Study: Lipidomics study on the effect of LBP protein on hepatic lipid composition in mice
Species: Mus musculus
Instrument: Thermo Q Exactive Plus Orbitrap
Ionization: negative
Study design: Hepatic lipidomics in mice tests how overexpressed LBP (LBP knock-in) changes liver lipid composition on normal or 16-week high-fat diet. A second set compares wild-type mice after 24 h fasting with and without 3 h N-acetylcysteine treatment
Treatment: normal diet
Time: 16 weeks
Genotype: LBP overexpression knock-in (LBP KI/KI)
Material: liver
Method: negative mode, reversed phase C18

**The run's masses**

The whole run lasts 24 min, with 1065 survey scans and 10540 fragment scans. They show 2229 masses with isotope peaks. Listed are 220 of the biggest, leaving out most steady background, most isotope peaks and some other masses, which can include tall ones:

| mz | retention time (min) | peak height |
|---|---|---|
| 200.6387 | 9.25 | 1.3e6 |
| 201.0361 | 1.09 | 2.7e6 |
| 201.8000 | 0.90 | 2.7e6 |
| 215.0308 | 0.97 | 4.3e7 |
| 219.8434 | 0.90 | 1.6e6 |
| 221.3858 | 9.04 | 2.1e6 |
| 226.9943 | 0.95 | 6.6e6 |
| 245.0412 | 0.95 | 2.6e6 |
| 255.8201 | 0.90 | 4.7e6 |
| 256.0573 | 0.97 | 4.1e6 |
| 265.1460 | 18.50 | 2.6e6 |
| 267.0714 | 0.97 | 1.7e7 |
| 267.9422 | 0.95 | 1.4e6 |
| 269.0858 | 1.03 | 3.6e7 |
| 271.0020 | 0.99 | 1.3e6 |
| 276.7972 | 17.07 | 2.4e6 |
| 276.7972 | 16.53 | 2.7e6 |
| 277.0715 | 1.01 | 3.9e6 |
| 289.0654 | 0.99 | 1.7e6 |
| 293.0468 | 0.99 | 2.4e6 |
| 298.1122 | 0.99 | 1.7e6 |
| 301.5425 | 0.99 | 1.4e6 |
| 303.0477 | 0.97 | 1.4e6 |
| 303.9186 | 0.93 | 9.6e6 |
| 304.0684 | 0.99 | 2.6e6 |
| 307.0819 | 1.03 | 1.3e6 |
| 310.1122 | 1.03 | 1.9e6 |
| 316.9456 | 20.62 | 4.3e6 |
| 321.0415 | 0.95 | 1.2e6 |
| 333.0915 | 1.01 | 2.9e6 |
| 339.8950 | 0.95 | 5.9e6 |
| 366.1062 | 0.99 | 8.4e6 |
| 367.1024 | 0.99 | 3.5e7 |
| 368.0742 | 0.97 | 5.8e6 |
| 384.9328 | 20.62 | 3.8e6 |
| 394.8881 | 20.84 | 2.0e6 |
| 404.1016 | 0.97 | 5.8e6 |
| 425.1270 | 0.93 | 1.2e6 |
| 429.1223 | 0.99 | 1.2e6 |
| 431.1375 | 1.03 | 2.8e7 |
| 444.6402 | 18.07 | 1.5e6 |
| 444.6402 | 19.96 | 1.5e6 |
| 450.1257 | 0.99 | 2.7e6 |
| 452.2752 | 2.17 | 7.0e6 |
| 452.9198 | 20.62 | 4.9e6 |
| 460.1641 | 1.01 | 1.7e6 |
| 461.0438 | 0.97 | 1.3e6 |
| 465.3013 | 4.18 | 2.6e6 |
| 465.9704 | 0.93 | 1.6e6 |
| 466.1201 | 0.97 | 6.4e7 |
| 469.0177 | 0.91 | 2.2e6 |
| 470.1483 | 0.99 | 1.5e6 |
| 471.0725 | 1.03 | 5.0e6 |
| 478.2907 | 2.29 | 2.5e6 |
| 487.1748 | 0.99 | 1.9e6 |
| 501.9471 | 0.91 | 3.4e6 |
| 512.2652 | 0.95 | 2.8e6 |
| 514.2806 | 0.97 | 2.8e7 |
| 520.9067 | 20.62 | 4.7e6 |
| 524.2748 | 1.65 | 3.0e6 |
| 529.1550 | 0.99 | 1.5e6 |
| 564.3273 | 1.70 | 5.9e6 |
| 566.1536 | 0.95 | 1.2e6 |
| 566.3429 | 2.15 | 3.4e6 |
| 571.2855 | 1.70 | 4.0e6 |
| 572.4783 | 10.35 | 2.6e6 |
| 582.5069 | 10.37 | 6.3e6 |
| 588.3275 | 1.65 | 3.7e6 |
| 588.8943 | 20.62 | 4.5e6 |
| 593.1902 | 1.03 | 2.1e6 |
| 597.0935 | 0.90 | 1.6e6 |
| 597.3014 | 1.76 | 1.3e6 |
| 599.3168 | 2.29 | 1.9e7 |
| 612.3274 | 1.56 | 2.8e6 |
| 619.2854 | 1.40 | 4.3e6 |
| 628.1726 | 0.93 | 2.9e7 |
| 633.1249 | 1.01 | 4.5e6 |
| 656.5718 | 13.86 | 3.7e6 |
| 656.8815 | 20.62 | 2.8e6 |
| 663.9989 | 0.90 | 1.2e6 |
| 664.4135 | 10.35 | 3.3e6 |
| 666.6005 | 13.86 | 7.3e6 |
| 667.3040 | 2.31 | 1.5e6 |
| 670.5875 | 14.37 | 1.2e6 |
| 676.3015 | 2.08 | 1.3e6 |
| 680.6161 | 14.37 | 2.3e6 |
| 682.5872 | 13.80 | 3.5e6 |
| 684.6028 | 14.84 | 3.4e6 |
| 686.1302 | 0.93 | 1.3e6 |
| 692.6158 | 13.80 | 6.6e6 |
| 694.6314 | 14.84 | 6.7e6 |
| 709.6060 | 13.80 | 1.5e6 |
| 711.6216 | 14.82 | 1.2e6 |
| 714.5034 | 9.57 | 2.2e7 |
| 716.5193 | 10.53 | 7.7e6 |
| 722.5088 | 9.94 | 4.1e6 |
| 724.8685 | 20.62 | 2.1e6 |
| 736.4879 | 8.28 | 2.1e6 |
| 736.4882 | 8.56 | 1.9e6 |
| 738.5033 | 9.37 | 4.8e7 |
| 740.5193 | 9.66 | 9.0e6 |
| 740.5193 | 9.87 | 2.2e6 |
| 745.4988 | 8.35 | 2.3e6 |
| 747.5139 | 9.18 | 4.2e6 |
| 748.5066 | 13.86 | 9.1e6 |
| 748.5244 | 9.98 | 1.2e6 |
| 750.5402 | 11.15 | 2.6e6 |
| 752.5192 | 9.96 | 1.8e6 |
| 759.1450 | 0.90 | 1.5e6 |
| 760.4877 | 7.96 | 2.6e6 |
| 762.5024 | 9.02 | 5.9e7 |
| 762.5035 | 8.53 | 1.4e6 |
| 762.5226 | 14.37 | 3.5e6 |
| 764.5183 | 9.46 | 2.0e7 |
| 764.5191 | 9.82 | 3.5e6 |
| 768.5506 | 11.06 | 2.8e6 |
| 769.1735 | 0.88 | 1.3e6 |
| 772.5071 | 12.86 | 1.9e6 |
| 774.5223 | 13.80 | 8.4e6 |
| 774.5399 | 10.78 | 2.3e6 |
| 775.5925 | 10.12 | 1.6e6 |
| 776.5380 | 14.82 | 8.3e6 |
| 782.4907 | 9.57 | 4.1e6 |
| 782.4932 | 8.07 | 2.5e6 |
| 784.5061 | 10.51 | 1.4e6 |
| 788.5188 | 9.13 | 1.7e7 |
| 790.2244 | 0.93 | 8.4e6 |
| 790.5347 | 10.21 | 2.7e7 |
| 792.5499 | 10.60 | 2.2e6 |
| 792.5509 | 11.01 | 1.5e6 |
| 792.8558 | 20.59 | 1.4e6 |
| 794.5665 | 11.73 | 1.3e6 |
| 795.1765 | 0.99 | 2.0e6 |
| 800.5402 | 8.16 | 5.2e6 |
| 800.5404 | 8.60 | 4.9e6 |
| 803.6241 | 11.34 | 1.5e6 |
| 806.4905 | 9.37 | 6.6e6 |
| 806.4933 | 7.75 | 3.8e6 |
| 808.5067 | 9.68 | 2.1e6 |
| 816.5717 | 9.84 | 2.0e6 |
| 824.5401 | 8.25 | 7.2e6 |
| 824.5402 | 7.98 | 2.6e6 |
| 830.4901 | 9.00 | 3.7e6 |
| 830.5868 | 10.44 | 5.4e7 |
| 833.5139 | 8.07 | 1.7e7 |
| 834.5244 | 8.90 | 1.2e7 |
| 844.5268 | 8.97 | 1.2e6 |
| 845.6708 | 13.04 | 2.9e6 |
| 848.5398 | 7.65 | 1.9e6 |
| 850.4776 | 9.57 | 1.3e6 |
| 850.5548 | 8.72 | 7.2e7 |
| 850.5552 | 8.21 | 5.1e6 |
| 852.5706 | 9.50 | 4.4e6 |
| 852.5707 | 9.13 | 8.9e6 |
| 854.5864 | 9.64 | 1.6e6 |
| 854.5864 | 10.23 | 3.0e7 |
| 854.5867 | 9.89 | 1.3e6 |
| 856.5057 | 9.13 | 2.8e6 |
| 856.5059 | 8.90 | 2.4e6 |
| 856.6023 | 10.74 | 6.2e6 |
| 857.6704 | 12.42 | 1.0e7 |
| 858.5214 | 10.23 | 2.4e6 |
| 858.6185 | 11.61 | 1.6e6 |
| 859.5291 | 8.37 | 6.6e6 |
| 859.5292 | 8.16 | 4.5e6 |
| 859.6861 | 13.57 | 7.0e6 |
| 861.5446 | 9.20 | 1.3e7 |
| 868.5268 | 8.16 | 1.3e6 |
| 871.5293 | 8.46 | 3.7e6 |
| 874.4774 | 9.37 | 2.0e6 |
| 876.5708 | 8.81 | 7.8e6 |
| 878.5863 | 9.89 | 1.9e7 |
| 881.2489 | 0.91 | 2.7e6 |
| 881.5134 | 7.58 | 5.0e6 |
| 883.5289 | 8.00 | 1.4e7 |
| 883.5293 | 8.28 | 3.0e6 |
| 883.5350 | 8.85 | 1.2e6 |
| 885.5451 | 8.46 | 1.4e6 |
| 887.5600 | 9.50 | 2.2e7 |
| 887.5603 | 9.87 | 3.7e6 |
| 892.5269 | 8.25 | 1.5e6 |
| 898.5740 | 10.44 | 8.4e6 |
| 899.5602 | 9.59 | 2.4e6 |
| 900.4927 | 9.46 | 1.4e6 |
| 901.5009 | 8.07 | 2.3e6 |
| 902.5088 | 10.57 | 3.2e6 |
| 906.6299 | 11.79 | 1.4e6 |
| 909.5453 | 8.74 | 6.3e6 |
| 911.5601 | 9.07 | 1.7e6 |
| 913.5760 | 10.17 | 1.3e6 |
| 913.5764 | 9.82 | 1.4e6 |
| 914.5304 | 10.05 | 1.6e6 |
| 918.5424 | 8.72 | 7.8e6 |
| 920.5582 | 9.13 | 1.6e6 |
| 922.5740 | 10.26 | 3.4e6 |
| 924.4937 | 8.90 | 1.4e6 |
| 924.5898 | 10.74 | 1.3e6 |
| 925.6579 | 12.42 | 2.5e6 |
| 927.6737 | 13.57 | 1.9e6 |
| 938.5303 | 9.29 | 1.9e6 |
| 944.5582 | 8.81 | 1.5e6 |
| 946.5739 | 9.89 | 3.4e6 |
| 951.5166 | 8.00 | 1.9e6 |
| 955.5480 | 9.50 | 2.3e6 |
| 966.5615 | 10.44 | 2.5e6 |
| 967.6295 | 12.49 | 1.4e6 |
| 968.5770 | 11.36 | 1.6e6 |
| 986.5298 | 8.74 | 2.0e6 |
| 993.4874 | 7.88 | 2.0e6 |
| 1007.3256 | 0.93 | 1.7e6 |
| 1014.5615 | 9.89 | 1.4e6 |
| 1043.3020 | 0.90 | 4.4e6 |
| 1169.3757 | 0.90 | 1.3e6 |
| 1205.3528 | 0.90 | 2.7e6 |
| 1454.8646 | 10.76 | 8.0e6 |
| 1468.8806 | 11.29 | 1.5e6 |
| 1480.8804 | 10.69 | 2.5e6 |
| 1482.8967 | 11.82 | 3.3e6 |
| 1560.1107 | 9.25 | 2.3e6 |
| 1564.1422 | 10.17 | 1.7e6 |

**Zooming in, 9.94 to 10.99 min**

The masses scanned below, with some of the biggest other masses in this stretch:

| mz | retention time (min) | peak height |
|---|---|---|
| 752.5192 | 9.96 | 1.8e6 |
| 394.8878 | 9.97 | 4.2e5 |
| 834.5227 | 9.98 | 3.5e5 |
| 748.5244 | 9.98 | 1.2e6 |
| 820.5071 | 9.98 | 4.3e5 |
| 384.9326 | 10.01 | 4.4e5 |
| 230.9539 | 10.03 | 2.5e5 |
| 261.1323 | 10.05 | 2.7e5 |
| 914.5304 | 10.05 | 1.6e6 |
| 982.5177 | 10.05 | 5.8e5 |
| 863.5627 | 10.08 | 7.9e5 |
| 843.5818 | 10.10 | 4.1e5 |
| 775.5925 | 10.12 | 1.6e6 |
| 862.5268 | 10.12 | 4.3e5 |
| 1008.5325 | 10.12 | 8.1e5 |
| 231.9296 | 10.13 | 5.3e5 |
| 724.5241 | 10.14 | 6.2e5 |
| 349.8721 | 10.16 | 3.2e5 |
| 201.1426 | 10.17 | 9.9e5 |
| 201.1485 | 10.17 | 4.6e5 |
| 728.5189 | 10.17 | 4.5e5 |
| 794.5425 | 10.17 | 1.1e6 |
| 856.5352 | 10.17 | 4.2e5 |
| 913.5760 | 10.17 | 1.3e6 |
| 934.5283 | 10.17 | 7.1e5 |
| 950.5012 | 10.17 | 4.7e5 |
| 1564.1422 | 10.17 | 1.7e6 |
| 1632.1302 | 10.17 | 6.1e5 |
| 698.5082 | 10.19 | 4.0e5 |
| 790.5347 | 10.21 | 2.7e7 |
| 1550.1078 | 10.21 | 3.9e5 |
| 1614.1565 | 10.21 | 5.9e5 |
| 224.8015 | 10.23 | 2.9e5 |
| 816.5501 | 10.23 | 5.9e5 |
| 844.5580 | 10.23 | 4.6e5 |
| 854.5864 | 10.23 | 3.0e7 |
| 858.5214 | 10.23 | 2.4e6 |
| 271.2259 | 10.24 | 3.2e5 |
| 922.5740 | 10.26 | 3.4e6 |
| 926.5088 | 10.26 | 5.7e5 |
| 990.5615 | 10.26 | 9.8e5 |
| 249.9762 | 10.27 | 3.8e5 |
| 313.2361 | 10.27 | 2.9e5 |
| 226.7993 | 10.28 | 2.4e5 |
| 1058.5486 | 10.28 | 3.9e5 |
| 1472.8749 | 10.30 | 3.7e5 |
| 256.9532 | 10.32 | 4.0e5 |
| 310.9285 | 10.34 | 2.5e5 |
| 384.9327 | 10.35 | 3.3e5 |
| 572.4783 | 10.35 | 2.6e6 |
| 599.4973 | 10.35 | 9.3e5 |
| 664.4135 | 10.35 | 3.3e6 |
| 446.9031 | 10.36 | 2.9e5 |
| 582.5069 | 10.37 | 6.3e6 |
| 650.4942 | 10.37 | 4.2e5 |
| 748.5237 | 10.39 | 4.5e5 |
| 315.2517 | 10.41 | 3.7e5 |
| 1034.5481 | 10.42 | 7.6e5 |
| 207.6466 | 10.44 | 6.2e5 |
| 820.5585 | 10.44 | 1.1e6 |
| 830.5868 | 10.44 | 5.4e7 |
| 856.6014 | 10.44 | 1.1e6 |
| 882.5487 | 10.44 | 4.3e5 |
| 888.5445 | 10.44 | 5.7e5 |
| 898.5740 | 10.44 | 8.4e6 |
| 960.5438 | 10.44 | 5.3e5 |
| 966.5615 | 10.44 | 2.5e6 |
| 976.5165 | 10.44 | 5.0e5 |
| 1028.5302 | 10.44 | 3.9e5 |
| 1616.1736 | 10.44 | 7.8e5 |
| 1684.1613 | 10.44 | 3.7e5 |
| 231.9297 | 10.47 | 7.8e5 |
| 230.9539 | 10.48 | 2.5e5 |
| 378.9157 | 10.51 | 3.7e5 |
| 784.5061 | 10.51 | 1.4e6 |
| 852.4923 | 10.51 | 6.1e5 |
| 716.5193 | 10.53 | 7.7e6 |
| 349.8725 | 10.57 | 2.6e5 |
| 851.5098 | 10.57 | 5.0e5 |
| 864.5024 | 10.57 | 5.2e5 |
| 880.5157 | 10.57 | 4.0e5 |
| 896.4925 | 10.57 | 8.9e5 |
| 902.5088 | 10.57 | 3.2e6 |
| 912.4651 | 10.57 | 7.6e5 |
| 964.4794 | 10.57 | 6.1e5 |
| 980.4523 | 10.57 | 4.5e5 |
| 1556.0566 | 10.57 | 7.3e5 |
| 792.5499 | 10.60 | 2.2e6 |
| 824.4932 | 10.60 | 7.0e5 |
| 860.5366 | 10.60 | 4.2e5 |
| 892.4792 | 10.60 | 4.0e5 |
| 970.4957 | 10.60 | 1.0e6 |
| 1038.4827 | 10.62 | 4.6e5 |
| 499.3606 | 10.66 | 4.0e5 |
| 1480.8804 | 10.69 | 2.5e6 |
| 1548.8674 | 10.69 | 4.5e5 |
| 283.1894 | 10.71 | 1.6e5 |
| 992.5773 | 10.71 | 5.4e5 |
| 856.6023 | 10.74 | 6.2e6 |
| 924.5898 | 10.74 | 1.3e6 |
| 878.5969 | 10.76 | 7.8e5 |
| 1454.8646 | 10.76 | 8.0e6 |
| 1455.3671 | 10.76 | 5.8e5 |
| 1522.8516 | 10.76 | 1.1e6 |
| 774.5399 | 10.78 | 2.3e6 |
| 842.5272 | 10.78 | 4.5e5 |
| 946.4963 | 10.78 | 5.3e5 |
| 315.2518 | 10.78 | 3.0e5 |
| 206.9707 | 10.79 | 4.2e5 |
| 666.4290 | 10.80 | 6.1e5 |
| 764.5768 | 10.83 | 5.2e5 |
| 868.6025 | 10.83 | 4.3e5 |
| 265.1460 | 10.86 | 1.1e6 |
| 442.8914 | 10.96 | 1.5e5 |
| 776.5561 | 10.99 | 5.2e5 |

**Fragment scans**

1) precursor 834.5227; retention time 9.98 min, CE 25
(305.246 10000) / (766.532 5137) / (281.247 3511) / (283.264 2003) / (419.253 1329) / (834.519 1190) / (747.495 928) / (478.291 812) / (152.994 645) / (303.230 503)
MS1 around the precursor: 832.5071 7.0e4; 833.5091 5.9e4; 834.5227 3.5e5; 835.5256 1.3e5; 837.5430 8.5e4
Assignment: Lipid: PS 20:3_20:3 (C46H78NO10P, [M-H]-).
Fragment ions:
152.994 = C3H6O5P-
281.247 = C18H33O2-
303.230 = C20H31O2-
305.246 = C20H33O2-
419.253 = C21H40O6P-
834.519 = C46H77NO10P- precursor

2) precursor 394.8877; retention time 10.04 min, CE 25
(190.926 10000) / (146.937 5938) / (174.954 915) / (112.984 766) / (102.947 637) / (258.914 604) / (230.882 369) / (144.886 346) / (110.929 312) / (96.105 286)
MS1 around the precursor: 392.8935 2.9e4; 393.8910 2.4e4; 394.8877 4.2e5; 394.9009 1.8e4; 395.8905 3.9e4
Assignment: Likely inorganic or metal-containing ion.

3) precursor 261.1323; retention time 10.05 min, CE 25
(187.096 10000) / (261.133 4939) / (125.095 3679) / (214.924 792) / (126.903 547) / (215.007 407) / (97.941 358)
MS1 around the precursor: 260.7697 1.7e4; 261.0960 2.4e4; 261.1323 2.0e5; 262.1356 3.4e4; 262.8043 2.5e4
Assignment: The ion is C12H21O6-. A better scan would help confirm this.
Fragment ions:
125.095 = C8H13O-
187.096 = C9H15O4-
261.133 = C12H21O6- precursor

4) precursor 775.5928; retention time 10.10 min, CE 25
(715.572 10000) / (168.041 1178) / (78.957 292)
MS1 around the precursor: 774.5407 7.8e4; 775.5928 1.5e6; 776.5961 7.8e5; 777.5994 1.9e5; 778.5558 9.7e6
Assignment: [M+HCOO]- of SM 36:1;O2, C41H83N2O6P.
Fragment ions:
168.041 = C4H11NO4P-
715.572 = C40H80N2O6P-

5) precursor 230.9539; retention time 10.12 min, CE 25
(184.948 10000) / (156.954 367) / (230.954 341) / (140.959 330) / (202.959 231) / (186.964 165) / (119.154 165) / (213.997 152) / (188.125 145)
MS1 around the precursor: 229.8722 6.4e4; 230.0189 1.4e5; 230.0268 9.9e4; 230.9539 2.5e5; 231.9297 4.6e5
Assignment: Likely inorganic or metal-containing ion.

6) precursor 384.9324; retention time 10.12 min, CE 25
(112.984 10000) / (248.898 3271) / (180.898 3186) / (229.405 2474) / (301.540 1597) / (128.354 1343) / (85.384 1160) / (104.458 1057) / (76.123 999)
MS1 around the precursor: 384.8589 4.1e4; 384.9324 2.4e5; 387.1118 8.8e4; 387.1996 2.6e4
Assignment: Likely inorganic or metal-containing ion.

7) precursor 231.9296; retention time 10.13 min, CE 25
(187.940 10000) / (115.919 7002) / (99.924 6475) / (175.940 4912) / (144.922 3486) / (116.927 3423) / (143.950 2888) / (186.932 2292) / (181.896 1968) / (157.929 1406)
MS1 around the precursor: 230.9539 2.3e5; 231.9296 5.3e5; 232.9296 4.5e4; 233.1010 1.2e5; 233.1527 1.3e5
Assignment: Likely inorganic or metal-containing ion.

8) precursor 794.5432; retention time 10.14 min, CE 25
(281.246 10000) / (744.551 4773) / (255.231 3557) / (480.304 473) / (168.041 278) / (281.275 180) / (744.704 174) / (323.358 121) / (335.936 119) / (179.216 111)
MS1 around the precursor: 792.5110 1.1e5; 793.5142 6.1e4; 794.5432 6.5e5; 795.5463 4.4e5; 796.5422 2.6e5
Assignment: Best ion formula, uncertain: C42H82ClNO8P-.
Fragment ions:
255.231 = C16H31O2-
281.246 = C18H33O2-
480.304 = C23H47NO7P-

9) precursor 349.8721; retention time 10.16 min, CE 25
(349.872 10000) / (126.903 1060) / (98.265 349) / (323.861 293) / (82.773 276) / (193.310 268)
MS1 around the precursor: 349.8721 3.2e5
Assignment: Likely inorganic or metal-containing ion. A better scan would help confirm this.

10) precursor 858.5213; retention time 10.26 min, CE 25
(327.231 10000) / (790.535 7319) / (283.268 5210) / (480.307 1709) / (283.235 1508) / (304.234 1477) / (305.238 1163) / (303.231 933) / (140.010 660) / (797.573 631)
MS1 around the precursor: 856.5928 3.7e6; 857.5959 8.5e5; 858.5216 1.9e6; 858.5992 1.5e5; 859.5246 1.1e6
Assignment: Probably PE 40:6, C45H78NO8P, as [M-H+HCOONa]-. Another ion of the same compound would help confirm this.
Fragment ions:
303.231 = C20H31O2-
327.231 = C22H31O2-
790.535 = C45H77NO8P-

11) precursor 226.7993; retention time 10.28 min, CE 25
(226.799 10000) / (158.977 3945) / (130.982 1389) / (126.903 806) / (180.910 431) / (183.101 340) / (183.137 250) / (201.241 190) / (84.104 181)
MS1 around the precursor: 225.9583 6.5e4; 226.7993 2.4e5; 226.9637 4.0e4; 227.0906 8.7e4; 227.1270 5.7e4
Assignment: Likely inorganic or metal-containing ion.

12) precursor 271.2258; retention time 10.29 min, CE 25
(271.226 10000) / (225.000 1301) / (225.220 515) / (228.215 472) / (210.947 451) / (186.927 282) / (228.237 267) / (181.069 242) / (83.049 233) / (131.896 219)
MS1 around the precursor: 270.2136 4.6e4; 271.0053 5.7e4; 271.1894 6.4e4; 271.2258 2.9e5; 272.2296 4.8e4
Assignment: Best ion formula, uncertain: C16H31O3-. A better scan would help confirm this.

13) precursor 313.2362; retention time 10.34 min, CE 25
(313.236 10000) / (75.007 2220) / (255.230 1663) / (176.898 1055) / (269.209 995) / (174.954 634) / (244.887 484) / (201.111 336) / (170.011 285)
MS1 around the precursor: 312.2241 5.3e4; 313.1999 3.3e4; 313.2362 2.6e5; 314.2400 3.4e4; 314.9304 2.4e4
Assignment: Best ion formula, uncertain: C18H33O4-.

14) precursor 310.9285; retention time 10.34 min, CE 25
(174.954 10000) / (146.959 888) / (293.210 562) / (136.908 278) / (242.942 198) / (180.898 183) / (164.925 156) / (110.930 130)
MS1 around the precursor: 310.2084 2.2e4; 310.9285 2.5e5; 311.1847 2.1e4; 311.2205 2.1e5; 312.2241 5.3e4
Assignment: Likely inorganic or metal-containing ion.

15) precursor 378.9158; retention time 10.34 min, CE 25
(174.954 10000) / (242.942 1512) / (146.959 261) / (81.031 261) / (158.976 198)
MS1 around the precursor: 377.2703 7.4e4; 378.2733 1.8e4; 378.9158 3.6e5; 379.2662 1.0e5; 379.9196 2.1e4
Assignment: Likely inorganic or metal-containing ion.

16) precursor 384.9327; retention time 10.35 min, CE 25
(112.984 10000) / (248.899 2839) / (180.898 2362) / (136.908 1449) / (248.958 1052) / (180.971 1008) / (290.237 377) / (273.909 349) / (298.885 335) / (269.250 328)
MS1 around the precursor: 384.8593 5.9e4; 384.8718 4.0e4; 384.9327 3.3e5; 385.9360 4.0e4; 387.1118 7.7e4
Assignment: Likely inorganic or metal-containing ion.

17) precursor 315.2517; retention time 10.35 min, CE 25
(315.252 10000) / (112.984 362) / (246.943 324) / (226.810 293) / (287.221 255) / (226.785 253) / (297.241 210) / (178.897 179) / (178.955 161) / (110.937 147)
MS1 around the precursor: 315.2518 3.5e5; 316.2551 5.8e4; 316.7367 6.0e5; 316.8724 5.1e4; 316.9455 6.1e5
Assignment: The ion is C18H35O4-. A better scan would help confirm this.

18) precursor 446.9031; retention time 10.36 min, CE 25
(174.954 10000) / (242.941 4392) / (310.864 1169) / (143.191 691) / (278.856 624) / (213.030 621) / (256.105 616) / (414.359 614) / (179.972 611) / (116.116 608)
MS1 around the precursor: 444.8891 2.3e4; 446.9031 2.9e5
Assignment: Likely inorganic or metal-containing ion.

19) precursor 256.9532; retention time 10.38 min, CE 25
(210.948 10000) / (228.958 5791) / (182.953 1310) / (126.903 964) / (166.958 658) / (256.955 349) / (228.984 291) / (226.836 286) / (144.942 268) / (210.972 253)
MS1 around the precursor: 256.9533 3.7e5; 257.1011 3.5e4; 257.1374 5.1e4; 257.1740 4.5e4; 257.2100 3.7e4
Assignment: Likely inorganic or metal-containing ion.

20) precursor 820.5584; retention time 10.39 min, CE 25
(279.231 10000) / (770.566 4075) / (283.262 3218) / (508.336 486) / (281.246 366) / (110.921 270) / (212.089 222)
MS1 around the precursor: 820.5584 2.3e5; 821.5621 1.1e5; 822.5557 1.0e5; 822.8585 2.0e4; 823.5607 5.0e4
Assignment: Tentatively the lipid PC 36:2 (C44H84NO8P, [M+Cl]-).
Fragment ions:
279.231 = C18H31O2-
283.262 = C18H35O2-

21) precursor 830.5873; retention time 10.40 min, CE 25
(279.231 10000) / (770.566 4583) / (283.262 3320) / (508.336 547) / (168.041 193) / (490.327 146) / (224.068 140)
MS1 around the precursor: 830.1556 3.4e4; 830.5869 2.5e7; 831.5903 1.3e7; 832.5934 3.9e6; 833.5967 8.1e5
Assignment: Elutes with scan 20, and together they fit one molecule, C44H84NO8P, as [M+Cl]- there and [M+HCOO]- here. Fragments are those of a phosphatidylcholine. Mass fits PC 18:0_18:2, C44H84NO8P, as [M+HCOO]-. Double-bond positions are not determined.
Fragment ions:
279.231 = C18H31O2-
283.262 = C18H35O2-
508.336 = C25H51NO7P-
770.566 = C43H81NO8P-

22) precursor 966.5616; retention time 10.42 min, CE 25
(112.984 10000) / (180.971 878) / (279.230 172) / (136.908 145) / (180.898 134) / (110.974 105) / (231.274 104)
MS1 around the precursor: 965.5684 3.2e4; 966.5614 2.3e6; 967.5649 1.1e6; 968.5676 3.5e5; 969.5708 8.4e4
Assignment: Best ion formula, uncertain: C49H86NNaO14P-. Another ion of the same compound would help confirm this.
Fragment ions:
112.984 = C2H2NaO4-

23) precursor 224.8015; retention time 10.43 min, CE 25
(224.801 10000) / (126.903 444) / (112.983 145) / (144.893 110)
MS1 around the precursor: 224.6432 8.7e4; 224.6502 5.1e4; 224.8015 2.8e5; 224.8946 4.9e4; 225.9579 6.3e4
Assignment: Likely inorganic or metal-containing ion. A better scan would help confirm this.

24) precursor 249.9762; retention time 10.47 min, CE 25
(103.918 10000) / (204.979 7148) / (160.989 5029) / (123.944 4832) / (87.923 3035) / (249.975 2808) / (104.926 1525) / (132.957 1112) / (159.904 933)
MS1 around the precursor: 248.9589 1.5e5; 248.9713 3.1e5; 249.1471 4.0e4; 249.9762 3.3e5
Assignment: Likely inorganic or metal-containing ion.

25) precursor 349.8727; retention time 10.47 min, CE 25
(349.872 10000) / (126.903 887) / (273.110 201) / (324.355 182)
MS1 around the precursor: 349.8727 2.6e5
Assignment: Likely inorganic or metal-containing ion. A better scan would help confirm this.

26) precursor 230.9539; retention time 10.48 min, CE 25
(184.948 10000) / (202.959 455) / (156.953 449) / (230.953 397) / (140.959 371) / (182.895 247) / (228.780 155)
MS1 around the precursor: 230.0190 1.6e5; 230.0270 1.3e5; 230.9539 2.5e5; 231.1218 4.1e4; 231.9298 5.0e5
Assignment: Likely inorganic or metal-containing ion.

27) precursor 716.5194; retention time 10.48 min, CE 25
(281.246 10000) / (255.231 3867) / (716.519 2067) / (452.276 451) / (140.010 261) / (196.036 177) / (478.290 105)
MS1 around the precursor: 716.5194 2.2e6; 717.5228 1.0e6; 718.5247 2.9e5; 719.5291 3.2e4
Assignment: Lipid: PE 16:0_18:1 (C39H76NO8P, [M-H]-). Chain lengths come from the fragments; sn-positions and double-bond positions are open.
Fragment ions:
255.231 = C16H31O2-
281.246 = C18H33O2-
452.276 = C21H43NO7P-
716.519 = C39H75NO8P- precursor

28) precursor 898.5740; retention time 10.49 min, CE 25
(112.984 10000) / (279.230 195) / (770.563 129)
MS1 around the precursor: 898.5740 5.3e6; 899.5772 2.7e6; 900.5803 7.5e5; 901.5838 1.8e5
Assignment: Appears at about the same time as scan 21, and the two masses fit one molecule, C44H84NO8P, as [M+HCOO]- there and [M+HCOO+HCOONa]- here. Without that clue: Best ion formula, uncertain: C48H85NO12P-. A better scan would help confirm this. Some main peaks are unassigned, so the spectrum may be mixed.

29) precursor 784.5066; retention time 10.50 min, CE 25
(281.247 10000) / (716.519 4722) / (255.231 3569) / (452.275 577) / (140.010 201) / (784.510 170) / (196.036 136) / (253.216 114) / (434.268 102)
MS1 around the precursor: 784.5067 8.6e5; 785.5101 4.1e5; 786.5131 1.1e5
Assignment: Appears at about the same time as scan 27, and together they fit one molecule, C39H76NO8P, as [M-H]- there and [M-H+HCOONa]- here. Probably PE 34:1, C39H76NO8P, as [M-H+HCOONa]-. Another ion of the same compound would help confirm this.
Fragment ions:
255.231 = C16H31O2-
281.247 = C18H33O2-
452.275 = C21H43NO7P-
716.519 = C39H75NO8P-
784.510 = C40H76NNaO10P- precursor

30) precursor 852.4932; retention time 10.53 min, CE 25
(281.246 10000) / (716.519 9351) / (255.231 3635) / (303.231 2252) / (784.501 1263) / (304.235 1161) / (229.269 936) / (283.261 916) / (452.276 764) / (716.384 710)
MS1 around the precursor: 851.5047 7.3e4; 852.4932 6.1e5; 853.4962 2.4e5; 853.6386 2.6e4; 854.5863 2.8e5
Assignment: Tentatively the lipid PE 36:4 (C41H74NO8P, [M+CF3COO]-). Another ion of the same compound would help confirm this.
Fragment ions:
255.231 = C16H31O2-
281.246 = C18H33O2-
283.261 = C18H35O2-

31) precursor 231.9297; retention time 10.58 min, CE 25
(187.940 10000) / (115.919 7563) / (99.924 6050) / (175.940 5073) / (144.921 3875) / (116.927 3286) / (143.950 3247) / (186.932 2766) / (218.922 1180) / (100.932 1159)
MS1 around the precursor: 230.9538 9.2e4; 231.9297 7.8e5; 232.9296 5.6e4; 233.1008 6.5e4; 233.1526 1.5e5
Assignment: Likely inorganic or metal-containing ion.

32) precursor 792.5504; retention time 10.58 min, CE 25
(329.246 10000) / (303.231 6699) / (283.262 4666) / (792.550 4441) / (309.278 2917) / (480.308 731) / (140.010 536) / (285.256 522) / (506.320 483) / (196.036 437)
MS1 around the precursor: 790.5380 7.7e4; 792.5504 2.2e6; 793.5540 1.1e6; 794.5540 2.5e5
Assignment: Level 3: PE 40:5 | C45H80NO8P | [M-H]-.
Fragment ions:
140.010 = C2H7NO4P-
196.036 = C5H11NO5P-
283.262 = C18H35O2-
285.256 = C21H33-
303.231 = C20H31O2-
309.278 = C20H37O2-
329.246 = C22H33O2-
506.320 = C25H49NO7P-
792.550 = C45H79NO8P- precursor

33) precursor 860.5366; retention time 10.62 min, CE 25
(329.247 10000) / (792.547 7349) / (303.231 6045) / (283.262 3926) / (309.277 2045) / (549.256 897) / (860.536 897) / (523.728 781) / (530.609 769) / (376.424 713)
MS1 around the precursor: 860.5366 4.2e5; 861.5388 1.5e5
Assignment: Elutes with scan 32, and the two masses fit one molecule, C45H80NO8P, as [M-H]- there and [M-H+HCOONa]- here. Probably PE 40:5, C45H80NO8P, as [M-H+HCOONa]-. Another ion of the same compound would help confirm this.
Fragment ions:
283.262 = C18H35O2-
303.231 = C20H31O2-
309.277 = C20H37O2-
329.247 = C22H33O2-
860.536 = C46H80NNaO10P- precursor

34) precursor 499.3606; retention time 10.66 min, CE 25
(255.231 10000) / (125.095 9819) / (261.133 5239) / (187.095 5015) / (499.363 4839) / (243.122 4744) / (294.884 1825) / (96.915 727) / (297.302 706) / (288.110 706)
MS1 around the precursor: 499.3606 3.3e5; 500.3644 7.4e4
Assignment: Candidate ion formulas, none certain: C22H52N4O6P- 0.47. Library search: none.

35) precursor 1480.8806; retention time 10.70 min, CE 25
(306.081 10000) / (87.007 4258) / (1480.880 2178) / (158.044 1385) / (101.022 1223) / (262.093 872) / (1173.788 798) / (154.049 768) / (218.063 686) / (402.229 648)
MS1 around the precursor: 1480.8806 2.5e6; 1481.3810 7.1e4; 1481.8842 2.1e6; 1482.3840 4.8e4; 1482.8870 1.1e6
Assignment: Tentatively CCCCCCCCC=CCCCCCCCCCCCCCC(=O)NC(COC1OC(CO)C(OC2OC(CO)C(OC3OC(CO)C(O)C(O)C3NC(C)=O)C(OC3(C(=O)O)CC(O)C(NC(=O)CO)C(C(O)C(O)CO)O3)C2O)C(O)C1O)C(O)C=CCCCCCCCCCCCCC or a related isomer (C73H131N3O27, [M-H]-).
Fragment ions:
87.007 = C3H3O3-
154.049 = C7H8NO3-
158.044 = C6H8NO4-
306.081 = C11H16NO9-
1173.788 = C62H113N2O18-
1480.880 = C73H130N3O27- precursor

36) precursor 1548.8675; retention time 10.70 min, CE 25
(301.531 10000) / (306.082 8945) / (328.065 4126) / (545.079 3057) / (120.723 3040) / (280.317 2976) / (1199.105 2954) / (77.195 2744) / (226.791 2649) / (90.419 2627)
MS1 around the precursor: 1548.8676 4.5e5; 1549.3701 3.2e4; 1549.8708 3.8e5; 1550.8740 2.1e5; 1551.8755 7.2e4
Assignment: Comes out with scan 35, and the two masses fit one molecule, C73H131N3O27, as [M-H]- there and [M-H+HCOONa]- here. The ion is then C74H131N3NaO29-.

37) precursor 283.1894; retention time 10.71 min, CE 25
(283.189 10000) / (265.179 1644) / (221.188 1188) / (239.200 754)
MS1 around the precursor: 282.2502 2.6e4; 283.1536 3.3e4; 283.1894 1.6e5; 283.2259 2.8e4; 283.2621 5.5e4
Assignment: Ion C16H27O4-, likely [M-H]- of C16H28O4; structure open. Likely class: Fatty Acyls.
Fragment ions:
239.200 = C15H27O2-
265.179 = C16H25O3-
283.189 = C16H27O4- precursor

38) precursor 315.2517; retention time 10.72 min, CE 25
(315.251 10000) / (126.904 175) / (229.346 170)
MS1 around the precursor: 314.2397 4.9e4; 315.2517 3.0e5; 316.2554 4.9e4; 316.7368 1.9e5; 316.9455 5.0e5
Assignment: The ion is C18H35O4-. A better scan would help confirm this.

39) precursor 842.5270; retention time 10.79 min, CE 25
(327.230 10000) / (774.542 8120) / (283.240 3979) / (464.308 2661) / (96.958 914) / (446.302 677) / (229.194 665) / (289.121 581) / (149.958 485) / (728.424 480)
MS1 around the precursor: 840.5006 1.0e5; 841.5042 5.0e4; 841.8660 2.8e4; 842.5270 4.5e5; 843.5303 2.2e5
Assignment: Probably PE O-40:7, C45H78NO7P, as [M-H+HCOONa]-. Another ion of the same compound would help confirm this.
Fragment ions:
229.194 = C17H25-
283.240 = C21H31-
289.121 = C20H17O2-
327.230 = C22H31O2-
446.302 = C30H40NO2-
464.308 = C21H48NNaO6P-
728.424 = C39H64NNaO8P-

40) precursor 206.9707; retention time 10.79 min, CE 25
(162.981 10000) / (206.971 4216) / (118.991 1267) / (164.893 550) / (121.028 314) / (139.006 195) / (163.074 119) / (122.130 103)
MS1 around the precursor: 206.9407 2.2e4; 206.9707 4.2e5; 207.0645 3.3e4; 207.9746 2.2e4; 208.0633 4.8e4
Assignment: Likely inorganic or metal-containing ion. A better scan would help confirm this.

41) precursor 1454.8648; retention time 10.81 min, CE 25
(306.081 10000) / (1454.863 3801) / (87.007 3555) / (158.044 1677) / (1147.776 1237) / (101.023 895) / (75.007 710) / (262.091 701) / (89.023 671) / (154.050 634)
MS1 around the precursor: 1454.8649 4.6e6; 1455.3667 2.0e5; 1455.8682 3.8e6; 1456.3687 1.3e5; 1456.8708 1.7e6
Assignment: Tentatively CCCCCCCCCCCCCC=CC(O)C(COC1OC(CO)C(OC2OC(CO)C(OC3OC(CO)C(O)C(O)C3NC(C)=O)C(OC3(C(=O)O)CC(O)C(NC(=O)CO)C(C(O)C(O)CO)O3)C2O)C(O)C1O)NC(=O)CCCCCCCCCCCCCCCCCCCCC or a related isomer (C71H129N3O27, [M-H]-).
Ranked candidates for C71H129N3O27 [M-H]-:
0.16 CCCCCCCCCCCCCC=CC(O)C(COC1OC(CO)C(OC2OC(CO)C(OC3OC(CO)C(O)C(O)C3NC(C)=O)C(OC3(C(=O)O)CC(O)C(NC(=O)CO)C(C(O)C(O)CO)O3)C2O)C(O)C1O)NC(=O)CCCCCCCCCCCCCCCCCCCCC
0.84 something else
Fragment ions:
101.023 = C4H5O3-
154.050 = C7H8NO3-
158.044 = C6H8NO4-
262.091 = C10H16NO7-
306.081 = C11H16NO9-
1454.863 = C71H128N3O27- precursor

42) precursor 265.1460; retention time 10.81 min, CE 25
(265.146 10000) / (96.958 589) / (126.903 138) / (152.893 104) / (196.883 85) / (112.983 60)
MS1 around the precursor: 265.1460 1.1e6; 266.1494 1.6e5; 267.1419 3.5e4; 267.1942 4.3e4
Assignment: Likely inorganic or metal-containing ion.

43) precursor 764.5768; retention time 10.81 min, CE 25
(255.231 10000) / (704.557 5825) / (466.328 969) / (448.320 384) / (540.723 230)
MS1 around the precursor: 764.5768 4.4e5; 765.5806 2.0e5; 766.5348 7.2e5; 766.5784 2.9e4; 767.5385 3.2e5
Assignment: Ion C41H83NO9P-, likely [M+HCOO]- of C40H82NO7P; structure open. Likely class: Glycerophospholipids.
Fragment ions:
255.231 = C16H31O2-
466.328 = C23H49NO6P-

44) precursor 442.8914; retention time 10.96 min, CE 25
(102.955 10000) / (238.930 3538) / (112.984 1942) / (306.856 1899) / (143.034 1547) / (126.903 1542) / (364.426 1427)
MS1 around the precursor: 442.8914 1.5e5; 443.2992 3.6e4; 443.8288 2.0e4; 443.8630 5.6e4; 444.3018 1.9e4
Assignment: Likely inorganic or metal-containing ion.

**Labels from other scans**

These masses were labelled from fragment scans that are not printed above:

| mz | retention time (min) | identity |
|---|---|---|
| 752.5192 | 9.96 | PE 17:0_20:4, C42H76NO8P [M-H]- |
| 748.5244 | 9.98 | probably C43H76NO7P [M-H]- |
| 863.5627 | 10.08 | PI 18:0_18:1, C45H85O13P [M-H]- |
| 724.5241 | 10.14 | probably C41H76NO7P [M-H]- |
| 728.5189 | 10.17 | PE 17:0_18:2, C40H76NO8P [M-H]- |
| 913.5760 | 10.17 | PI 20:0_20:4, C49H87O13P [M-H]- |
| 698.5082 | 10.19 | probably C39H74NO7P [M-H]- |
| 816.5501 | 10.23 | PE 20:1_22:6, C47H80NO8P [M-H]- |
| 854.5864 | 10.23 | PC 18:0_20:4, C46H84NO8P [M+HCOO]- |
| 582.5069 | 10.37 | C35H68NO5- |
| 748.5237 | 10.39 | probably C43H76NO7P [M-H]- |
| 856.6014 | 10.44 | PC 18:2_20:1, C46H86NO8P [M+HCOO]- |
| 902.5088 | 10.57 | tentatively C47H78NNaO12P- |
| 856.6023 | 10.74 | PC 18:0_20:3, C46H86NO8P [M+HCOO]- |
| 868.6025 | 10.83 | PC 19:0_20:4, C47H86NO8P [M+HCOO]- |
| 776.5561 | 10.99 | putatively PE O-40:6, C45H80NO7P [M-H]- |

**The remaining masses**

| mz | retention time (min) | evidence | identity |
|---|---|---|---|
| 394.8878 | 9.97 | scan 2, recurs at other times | probably an inorganic or metal-containing ion (perhaps background, or a peak's tail) |
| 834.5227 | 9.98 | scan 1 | PS 20:3_20:3, C46H78NO10P [M-H]- |
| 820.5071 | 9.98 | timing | probably [M-H+HCOONa]- of the molecule that gives 752.5192 (PE 17:0_20:4) |
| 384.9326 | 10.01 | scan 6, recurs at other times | probably an inorganic or metal-containing ion (perhaps background, or a peak's tail) |
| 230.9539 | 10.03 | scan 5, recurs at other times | probably an inorganic or metal-containing ion (perhaps background, or a peak's tail) |
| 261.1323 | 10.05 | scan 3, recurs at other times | probably C12H21O6- (perhaps background, or a peak's tail) |
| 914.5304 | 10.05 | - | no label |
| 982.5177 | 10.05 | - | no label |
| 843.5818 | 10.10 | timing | probably [M+HCOO+HCOONa]- of the molecule that gives 775.5925 (SM 36:1;O2) |
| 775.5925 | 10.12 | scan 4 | SM 36:1;O2, C41H83N2O6P [M+HCOO]- |
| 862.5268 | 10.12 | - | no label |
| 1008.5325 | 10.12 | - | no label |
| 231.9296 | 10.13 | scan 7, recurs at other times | probably an inorganic or metal-containing ion (perhaps background, or a peak's tail) |
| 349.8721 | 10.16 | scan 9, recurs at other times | probably an inorganic or metal-containing ion (perhaps background, or a peak's tail) |
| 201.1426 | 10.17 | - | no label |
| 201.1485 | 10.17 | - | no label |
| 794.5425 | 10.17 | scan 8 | tentatively C42H82ClNO8P- |
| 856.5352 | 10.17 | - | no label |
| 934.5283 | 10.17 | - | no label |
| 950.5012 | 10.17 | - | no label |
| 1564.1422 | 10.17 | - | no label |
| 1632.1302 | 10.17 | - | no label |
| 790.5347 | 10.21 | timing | probably [M-H]- of the molecule that gives 858.5214 (likely PE 40:6) |
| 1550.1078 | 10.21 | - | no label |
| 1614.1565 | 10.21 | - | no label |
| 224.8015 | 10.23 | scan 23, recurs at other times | probably an inorganic or metal-containing ion (perhaps background, or a peak's tail) |
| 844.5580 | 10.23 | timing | probably [M+Cl]- of the molecule that gives 854.5864 (PC 18:0_20:4) |
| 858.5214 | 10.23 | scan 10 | likely PE 40:6, C45H78NO8P [M-H+HCOONa]- |
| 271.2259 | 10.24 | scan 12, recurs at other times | tentatively C16H31O3- (perhaps background, or a peak's tail) |
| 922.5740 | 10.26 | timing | probably [M+HCOO+HCOONa]- of the molecule that gives 854.5864 (PC 18:0_20:4) |
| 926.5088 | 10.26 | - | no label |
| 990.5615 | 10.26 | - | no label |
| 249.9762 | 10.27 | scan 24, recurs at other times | probably an inorganic or metal-containing ion (perhaps background, or a peak's tail) |
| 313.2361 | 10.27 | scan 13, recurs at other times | tentatively C18H33O4- (perhaps background, or a peak's tail) |
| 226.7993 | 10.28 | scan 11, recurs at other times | probably an inorganic or metal-containing ion (perhaps background, or a peak's tail) |
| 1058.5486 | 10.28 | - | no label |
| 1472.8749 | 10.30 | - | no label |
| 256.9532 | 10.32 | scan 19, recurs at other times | probably an inorganic or metal-containing ion (perhaps background, or a peak's tail) |
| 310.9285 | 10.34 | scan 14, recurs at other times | probably an inorganic or metal-containing ion (perhaps background, or a peak's tail) |
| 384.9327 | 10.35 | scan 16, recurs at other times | probably an inorganic or metal-containing ion (perhaps background, or a peak's tail) |
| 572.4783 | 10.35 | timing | probably [M+Cl]- of the molecule that gives 582.5069 (C34H67NO3) |
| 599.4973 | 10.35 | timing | probably [M+NO3]- of the molecule that gives 582.5069 (C34H67NO3) |
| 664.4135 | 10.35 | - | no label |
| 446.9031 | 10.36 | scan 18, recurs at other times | probably an inorganic or metal-containing ion (perhaps background, or a peak's tail) |
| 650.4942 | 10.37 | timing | probably [M+HCOO+HCOONa]- of the molecule that gives 582.5069 (C34H67NO3) |
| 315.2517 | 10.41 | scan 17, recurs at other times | probably C18H35O4- (perhaps background, or a peak's tail) |
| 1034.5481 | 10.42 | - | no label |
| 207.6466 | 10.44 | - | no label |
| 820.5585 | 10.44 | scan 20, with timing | probably [M+Cl]- of the molecule that gives 830.5868 (PC 18:0_18:2) |
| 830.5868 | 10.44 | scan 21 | PC 18:0_18:2, C44H84NO8P [M+HCOO]- |
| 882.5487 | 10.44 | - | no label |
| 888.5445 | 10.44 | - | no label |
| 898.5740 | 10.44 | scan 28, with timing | tentatively C48H85NO12P- (the spectrum may be mixed), though it may just be [M+HCOO+HCOONa]- of the molecule that gives 830.5868 (PC 18:0_18:2) |
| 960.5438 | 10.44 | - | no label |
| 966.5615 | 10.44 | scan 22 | tentatively C49H86NNaO14P- |
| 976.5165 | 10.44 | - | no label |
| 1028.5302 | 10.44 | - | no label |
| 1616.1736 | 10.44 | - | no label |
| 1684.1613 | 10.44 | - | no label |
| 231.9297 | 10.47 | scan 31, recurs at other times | probably an inorganic or metal-containing ion (perhaps background, or a peak's tail) |
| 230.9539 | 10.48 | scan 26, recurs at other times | probably an inorganic or metal-containing ion (perhaps background, or a peak's tail) |
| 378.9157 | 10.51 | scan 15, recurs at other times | probably an inorganic or metal-containing ion (perhaps background, or a peak's tail) |
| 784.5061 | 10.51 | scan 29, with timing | probably [M-H+HCOONa]- of the molecule that gives 716.5193 (PE 16:0_18:1) |
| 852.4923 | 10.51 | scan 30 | tentatively PE 36:4, C41H74NO8P [M+CF3COO]- |
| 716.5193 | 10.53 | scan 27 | PE 16:0_18:1, C39H76NO8P [M-H]- |
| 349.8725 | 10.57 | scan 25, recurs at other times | probably an inorganic or metal-containing ion (perhaps background, or a peak's tail) |
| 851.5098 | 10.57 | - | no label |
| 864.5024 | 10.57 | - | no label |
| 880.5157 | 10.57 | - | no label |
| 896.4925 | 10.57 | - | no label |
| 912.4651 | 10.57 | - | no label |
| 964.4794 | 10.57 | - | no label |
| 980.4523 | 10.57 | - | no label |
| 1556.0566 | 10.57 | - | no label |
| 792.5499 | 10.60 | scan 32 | PE 40:5, C45H80NO8P [M-H]- |
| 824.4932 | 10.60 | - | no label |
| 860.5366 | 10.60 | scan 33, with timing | probably [M-H+HCOONa]- of the molecule that gives 792.5499 (PE 40:5) |
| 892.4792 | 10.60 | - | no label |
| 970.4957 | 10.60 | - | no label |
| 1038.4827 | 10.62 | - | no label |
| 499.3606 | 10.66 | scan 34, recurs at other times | no label (perhaps background, or a peak's tail) |
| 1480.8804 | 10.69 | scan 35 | tentatively CCCCCCCCC=CCCCCCCCCCCCCCC(=O)NC(COC1OC(CO)C(OC2OC(CO)C(OC3OC(CO)C(O)C(O)C3NC(C)=O)C(OC3(C(=O)O)CC(O)C(NC(=O)CO)C(C(O)C(O)CO)O3)C2O)C(O)C1O)C(O)C=CCCCCCCCCCCCCC or an isomer, C73H131N3O27 [M-H]- |
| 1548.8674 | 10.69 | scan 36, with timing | probably [M-H+HCOONa]- of the molecule that gives 1480.8804 (C73H131N3O27) |
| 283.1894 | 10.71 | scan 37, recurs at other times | probably C16H28O4 [M-H]- (perhaps background, or a peak's tail) |
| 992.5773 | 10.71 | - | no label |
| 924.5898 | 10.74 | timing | probably [M+HCOO+HCOONa]- of the molecule that gives 856.6023 (PC 18:0_20:3) |
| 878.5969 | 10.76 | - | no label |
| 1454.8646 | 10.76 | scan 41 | tentatively CCCCCCCCCCCCCC=CC(O)C(COC1OC(CO)C(OC2OC(CO)C(OC3OC(CO)C(O)C(O)C3NC(C)=O)C(OC3(C(=O)O)CC(O)C(NC(=O)CO)C(C(O)C(O)CO)O3)C2O)C(O)C1O)NC(=O)CCCCCCCCCCCCCCCCCCCCC or an isomer, C71H129N3O27 [M-H]- |
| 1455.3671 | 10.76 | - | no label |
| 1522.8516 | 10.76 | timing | probably [M-H+HCOONa]- of the molecule that gives 1454.8646 (C71H129N3O27) |
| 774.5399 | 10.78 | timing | probably [M-H]- of the molecule that gives 842.5272 (likely PE O-40:7) |
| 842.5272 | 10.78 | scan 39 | likely PE O-40:7, C45H78NO7P [M-H+HCOONa]- |
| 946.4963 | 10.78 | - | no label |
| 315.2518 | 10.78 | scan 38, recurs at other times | probably C18H35O4- (perhaps background, or a peak's tail) |
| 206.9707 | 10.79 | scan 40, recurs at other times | probably an inorganic or metal-containing ion (perhaps background, or a peak's tail) |
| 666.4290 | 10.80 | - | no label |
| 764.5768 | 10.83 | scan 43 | probably C40H82NO7P [M+HCOO]- |
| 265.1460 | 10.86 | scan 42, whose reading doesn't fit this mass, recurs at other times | no label (perhaps background, or a peak's tail) |
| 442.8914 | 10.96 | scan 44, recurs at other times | probably an inorganic or metal-containing ion (perhaps background, or a peak's tail) |

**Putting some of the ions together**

- At 9.96 min, 2 masses probably come from one molecule, PE 17:0_20:4 (C42H76NO8P): 752.5192 [M-H]- and 820.5071 [M-H+HCOONa]-.
- At 10.12 min, 2 masses probably come from one molecule, SM 36:1;O2 (C41H83N2O6P): 775.5925 [M+HCOO]- and 843.5818 [M+HCOO+HCOONa]-.
- At 10.23 min, 2 masses probably come from one molecule, likely PE 40:6 (C45H78NO8P): 858.5214 [M-H+HCOONa]- and 790.5347 [M-H]-.
- At 10.23 min, 3 masses probably come from one molecule, PC 18:0_20:4 (C46H84NO8P): 854.5864 [M+HCOO]-, 844.5580 [M+Cl]- and 922.5740 [M+HCOO+HCOONa]-.
- At 10.37 min, 4 masses probably come from one molecule, C34H67NO3: 582.5069 [M+HCOO]-, 572.4783 [M+Cl]-, 599.4973 [M+NO3]- and 650.4942 [M+HCOO+HCOONa]-.
- At 10.44 min, 2 masses probably come from one molecule, PC 18:0_18:2 (C44H84NO8P): 830.5868 [M+HCOO]- and 820.5585 [M+Cl]-.
- At 10.53 min, 2 masses probably come from one molecule, PE 16:0_18:1 (C39H76NO8P): 716.5193 [M-H]- and 784.5061 [M-H+HCOONa]-.
- At 10.60 min, 2 masses probably come from one molecule, PE 40:5 (C45H80NO8P): 792.5499 [M-H]- and 860.5366 [M-H+HCOONa]-.
- At 10.69 min, 2 masses probably come from one molecule, tentatively CCCCCCCCC=CCCCCCCCCCCCCCC(=O)NC(COC1OC(CO)C(OC2OC(CO)C(OC3OC(CO)C(O)C(O)C3NC(C)=O)C(OC3(C(=O)O)CC(O)C(NC(=O)CO)C(C(O)C(O)CO)O3)C2O)C(O)C1O)C(O)C=CCCCCCCCCCCCCC or an isomer (C73H131N3O27): 1480.8804 [M-H]- and 1548.8674 [M-H+HCOONa]-.
- At 10.74 min, 2 masses probably come from one molecule, PC 18:0_20:3 (C46H86NO8P): 856.6023 [M+HCOO]- and 924.5898 [M+HCOO+HCOONa]-.
- At 10.76 min, 2 masses probably come from one molecule, tentatively CCCCCCCCCCCCCC=CC(O)C(COC1OC(CO)C(OC2OC(CO)C(OC3OC(CO)C(O)C(O)C3NC(C)=O)C(OC3(C(=O)O)CC(O)C(NC(=O)CO)C(C(O)C(O)CO)O3)C2O)C(O)C1O)NC(=O)CCCCCCCCCCCCCCCCCCCCC or an isomer (C71H129N3O27): 1454.8646 [M-H]- and 1522.8516 [M-H+HCOONa]-.
- At 10.78 min, 2 masses probably come from one molecule, likely PE O-40:7 (C45H78NO7P): 842.5272 [M-H+HCOONa]- and 774.5399 [M-H]-.